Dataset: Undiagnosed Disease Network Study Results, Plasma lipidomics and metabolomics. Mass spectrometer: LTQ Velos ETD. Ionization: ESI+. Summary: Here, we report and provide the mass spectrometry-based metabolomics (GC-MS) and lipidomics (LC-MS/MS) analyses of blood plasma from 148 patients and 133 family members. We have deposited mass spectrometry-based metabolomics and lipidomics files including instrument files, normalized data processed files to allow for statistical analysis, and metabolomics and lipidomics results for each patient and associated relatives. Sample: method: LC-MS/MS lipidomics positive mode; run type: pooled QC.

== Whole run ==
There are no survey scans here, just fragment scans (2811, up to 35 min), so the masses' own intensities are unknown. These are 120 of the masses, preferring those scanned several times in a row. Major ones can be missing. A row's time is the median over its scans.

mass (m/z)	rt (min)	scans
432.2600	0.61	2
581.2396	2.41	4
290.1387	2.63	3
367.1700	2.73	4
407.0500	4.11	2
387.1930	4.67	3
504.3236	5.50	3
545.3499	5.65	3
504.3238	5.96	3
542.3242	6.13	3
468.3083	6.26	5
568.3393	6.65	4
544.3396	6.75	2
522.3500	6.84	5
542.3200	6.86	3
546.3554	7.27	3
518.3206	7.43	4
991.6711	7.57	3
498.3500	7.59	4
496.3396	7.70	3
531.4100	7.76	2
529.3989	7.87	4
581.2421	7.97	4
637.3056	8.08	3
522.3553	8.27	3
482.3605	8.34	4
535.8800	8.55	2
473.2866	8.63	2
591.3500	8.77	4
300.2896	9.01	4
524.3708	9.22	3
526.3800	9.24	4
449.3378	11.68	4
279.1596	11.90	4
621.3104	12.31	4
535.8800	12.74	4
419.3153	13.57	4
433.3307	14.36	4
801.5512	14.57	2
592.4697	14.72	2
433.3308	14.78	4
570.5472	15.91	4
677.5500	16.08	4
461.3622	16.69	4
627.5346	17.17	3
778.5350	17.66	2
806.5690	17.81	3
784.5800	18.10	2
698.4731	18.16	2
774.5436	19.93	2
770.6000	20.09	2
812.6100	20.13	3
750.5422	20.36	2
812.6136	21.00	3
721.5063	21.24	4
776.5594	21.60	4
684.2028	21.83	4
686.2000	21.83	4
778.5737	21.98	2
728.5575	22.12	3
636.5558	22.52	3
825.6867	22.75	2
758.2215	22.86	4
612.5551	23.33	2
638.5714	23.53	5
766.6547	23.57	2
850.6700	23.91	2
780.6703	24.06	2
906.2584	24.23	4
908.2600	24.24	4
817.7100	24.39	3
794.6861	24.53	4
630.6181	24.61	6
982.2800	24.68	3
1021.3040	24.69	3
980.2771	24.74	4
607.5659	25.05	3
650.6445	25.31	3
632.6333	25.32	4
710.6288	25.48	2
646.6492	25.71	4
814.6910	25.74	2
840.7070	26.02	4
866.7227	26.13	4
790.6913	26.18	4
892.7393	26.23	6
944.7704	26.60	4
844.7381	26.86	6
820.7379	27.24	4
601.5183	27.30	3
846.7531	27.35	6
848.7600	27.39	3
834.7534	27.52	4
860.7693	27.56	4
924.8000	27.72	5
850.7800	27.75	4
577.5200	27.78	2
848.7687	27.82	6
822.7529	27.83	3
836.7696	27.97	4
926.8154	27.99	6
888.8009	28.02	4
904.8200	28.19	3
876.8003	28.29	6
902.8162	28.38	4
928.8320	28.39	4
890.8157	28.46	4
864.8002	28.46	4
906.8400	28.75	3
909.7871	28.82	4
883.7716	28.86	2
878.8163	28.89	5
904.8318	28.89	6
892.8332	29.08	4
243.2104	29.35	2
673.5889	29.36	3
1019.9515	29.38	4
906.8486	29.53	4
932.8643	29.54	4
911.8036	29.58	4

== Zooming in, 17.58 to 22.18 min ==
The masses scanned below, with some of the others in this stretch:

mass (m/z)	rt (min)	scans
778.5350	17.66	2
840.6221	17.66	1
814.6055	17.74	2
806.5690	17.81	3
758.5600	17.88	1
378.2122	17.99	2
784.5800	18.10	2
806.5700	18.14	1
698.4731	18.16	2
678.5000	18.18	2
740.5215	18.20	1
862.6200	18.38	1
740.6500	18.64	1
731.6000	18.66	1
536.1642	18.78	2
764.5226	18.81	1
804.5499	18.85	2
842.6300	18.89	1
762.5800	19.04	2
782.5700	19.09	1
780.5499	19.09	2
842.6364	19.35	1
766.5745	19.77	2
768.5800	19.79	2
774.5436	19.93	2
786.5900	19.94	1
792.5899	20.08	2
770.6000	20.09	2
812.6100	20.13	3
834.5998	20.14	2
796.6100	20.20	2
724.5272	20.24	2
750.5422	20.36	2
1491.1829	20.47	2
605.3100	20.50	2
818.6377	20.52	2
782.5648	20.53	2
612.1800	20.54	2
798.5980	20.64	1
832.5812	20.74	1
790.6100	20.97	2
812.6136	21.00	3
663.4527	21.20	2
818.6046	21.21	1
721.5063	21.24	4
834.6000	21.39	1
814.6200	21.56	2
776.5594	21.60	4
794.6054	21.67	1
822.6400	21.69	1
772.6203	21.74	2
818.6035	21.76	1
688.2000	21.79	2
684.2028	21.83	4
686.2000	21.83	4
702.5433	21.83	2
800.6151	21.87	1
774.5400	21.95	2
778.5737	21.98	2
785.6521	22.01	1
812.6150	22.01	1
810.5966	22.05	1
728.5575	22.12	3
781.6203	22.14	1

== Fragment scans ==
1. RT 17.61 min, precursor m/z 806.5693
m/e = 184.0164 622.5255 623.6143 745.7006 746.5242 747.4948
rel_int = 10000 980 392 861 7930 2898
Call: Likely formula C46H80NO8P ([M+H]+, ion C46H81NO8P+). A better scan would help confirm this.
Annotated peaks:
  184.0164: C7H7NO3P+
  746.5242: C44H75O7P+•
  747.4948: C43H72O8P+ (C3H9N lost)

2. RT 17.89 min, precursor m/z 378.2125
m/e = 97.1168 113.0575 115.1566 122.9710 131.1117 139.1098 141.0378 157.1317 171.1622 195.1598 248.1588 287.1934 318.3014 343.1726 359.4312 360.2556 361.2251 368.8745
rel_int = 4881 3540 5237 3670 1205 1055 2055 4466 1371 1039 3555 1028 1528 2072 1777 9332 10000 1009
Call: Best ion formula, uncertain: C17H32NO8+. A better scan would help confirm this.

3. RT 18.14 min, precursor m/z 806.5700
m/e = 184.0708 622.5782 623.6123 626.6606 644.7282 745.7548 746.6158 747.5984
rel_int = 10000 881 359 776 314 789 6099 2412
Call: Composition C46H81NO8P+; not identified further.

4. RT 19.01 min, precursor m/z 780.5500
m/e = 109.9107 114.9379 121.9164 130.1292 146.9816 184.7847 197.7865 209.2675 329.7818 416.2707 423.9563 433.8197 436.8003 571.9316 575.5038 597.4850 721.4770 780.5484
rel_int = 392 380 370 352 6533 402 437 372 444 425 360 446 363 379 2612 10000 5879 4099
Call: Likely formula C42H80NO8P ([M+Na]+, ion C42H80NNaO8P+). Likely class: Glycerophospholipids.
Annotated peaks:
  146.9816: C2H5NaO4P+
  575.5038: C37H67O4+
  721.4770: C39H71NaO8P+ (C3H9N lost)
  780.5484: precursor

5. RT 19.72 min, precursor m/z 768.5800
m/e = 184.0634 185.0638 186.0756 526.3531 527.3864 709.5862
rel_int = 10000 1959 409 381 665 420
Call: Best ion formula, uncertain: C44H81NO7P+. What was isolated is the M+2 isotope of that ion.

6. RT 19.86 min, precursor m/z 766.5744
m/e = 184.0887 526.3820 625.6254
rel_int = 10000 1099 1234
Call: Best ion formula, uncertain: C44H81NO7P+. Likely class: Glycerophospholipids.

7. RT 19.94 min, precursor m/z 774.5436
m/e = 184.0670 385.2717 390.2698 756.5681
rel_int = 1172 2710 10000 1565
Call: Best ion formula, uncertain: C45H77NO7P+.
Annotated peaks:
  385.2717: C18H42O6P+

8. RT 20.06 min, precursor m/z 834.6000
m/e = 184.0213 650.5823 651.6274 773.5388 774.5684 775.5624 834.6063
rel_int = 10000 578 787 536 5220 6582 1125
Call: Best ion formula, uncertain: C48H85NO8P+. A better scan would help confirm this.

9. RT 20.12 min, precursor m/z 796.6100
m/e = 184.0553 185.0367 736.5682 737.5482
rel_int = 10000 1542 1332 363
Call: Best ion formula, uncertain: C46H85NO7P+. What was isolated is the M+2 isotope of that ion.

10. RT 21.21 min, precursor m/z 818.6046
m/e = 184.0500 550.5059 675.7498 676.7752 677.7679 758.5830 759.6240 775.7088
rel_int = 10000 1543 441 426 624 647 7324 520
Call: Best ion formula, uncertain: C48H85NO7P+. A better scan would help confirm this.
Annotated peaks:
  758.5830: C46H81NO5P+ (C2H4O2 lost)

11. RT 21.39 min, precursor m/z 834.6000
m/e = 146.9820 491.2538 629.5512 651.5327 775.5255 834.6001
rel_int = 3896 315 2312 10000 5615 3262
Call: Best ion formula, uncertain: C46H86NNaO8P+.
Annotated peaks:
  146.9820: C2H5NaO4P+
  629.5512: C41H73O4+
  775.5255: C43H77NaO8P+ (C3H9N lost)
  834.6001: precursor

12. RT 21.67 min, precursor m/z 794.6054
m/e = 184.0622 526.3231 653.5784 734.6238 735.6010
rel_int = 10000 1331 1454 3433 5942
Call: Best ion formula, uncertain: C46H85NO7P+.

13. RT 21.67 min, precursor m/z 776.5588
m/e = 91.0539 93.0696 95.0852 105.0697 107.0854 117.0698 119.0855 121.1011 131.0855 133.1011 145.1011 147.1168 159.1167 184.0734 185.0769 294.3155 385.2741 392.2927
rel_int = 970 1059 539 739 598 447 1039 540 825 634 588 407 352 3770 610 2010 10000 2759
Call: Composition C45H79NO7P+; not identified further.
Annotated peaks:
  91.0539: C7H7+
  93.0696: C7H9+
  95.0852: C7H11+
  105.0697: C8H9+
  107.0854: C8H11+
  117.0698: C9H9+
  119.0855: C9H11+
  121.1011: C9H13+
  131.0855: C10H11+
  133.1011: C10H13+
  145.1011: C11H13+
  147.1168: C11H15+
  184.0734: C5H15NO4P+
  294.3155: C20H40N+
  385.2741: C25H37O3+
  392.2927: C20H43NO4P+

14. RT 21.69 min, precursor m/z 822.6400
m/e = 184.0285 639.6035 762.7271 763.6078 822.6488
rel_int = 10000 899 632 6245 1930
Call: Best ion formula, uncertain: C48H89NO7P+. A better scan would help confirm this.
Annotated peaks:
  184.0285: C8H9O3P+•

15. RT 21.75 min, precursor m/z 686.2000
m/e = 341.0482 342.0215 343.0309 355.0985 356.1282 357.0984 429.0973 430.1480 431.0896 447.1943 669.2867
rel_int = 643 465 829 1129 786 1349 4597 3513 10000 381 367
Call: Likely siloxane background ion. A better scan would help confirm this.

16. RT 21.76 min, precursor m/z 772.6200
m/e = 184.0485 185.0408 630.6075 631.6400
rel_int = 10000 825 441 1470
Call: Best ion formula, uncertain: C44H87NO7P+. A better scan would help confirm this.
Annotated peaks:
  631.6400: C43H83O2+

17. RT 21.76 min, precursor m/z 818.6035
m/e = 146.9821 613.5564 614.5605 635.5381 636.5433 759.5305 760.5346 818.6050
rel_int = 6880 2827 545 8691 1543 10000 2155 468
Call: Likely formula C46H86NO7P ([M+Na]+, ion C46H86NNaO7P+).
Annotated peaks:
  146.9821: C2H5NaO4P+
  613.5564: C41H73O3+
  759.5305: C43H77NaO7P+ (C3H9N lost)
  818.6050: precursor

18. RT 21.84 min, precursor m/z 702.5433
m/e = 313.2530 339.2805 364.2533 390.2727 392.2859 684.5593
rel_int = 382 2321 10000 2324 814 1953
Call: Composition C39H77NO7P+; not identified further.

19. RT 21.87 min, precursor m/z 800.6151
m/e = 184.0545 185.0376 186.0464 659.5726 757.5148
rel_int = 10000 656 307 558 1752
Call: Composition C45H87NO8P+; not identified further. A better scan would help confirm this. Much of the strong signal is not assigned to this ion.

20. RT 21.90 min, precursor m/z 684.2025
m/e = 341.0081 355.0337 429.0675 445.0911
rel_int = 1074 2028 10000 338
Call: Likely siloxane background ion. A better scan would help confirm this.

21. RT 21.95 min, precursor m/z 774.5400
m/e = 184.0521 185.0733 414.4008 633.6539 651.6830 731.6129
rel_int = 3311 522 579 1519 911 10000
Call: Best ion formula, uncertain: C43H78NNaO7P+. A better scan would help confirm this. Much of the strong signal is not assigned to this ion.

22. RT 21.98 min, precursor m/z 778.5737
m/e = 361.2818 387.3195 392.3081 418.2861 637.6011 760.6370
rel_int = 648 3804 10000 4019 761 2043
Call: Best ion formula, uncertain: C45H81NO7P+.

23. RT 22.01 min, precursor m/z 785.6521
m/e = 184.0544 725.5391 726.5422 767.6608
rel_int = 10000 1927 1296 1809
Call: Best ion formula, uncertain: C45H90N2O6P+. Much of the strong signal is not assigned to this ion.

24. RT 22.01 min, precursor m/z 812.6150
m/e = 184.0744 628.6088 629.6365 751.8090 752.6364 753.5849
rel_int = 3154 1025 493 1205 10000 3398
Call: Best ion formula, uncertain: C46H87NO8P+. A better scan would help confirm this.

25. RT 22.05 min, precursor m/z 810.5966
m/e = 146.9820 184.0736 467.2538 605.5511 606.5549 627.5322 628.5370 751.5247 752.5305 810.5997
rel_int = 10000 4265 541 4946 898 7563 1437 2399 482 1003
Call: Best ion formula, uncertain: C44H86NNaO8P+. A better scan would help confirm this.
Annotated peaks:
  146.9820: C2H5NaO4P+
  467.2538: C23H41NaO6P+
  605.5511: C39H73O4+
  751.5247: C41H77NaO8P+ (C3H9N lost)
  810.5997: precursor

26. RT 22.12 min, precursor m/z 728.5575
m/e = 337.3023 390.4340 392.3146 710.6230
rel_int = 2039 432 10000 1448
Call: Best ion formula, uncertain: C41H79NO7P+.
Annotated peaks:
  392.3146: C24H42NO3+

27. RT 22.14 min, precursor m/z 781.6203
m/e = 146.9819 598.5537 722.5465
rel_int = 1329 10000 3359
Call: Likely formula C43H87N2O6P ([M+Na]+, ion C43H87N2NaO6P+).
Annotated peaks:
  146.9819: C2H5NaO4P+
  722.5465: C40H78NNaO6P+ (C3H9N lost)

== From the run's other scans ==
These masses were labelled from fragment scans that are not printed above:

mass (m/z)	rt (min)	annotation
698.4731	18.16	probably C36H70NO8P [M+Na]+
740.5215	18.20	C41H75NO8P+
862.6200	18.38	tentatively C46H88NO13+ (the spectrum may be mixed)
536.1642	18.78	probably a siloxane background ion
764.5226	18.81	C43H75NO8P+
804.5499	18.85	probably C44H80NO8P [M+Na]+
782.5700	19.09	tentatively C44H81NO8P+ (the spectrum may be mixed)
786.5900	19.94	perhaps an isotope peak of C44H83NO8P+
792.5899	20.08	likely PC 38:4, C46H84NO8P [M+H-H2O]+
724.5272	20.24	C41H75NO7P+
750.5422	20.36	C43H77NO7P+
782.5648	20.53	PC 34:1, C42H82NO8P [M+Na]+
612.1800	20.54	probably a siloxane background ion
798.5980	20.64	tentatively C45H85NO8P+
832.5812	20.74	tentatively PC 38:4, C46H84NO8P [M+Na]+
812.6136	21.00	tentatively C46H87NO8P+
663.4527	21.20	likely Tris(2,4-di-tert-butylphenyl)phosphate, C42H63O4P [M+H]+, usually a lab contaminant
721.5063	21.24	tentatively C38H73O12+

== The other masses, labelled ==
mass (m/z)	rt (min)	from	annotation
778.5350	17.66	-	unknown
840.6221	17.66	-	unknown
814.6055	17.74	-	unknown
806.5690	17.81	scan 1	probably C46H80NO8P [M+H]+
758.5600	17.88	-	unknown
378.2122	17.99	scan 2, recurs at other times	tentatively C17H32NO8+ (perhaps background, or a peak's tail)
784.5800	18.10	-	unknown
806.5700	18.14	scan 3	probably C46H81NO8P+
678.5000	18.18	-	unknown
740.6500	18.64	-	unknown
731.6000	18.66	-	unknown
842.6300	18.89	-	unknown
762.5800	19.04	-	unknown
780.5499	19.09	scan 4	probably C42H80NO8P [M+Na]+
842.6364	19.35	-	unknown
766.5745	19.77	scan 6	tentatively C44H81NO7P+
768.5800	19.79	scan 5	perhaps an isotope peak of C44H81NO7P+
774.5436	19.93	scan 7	tentatively C45H77NO7P+
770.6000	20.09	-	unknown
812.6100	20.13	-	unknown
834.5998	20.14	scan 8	tentatively C48H85NO8P+
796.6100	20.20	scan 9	perhaps an isotope peak of C46H85NO7P+
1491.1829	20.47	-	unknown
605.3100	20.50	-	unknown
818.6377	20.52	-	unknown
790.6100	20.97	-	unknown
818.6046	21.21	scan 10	tentatively C48H85NO7P+
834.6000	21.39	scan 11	tentatively C46H86NNaO8P+
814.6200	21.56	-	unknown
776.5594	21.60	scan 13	C45H79NO7P+
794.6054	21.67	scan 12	tentatively C46H85NO7P+
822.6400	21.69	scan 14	tentatively C48H89NO7P+
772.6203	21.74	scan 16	tentatively C44H87NO7P+
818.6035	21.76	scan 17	probably C46H86NO7P [M+Na]+
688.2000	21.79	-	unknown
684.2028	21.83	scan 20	probably a siloxane background ion
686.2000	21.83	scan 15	probably a siloxane background ion
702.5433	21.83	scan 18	C39H77NO7P+
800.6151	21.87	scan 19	probably C45H87NO8P+ (the spectrum may be mixed)
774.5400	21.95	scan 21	tentatively C43H78NNaO7P+ (the spectrum may be mixed)
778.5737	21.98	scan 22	tentatively C45H81NO7P+
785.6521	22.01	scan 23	tentatively C45H90N2O6P+ (the spectrum may be mixed)
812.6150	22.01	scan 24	tentatively C46H87NO8P+
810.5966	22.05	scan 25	tentatively C44H86NNaO8P+
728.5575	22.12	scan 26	tentatively C41H79NO7P+
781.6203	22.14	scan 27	probably C43H87N2O6P [M+Na]+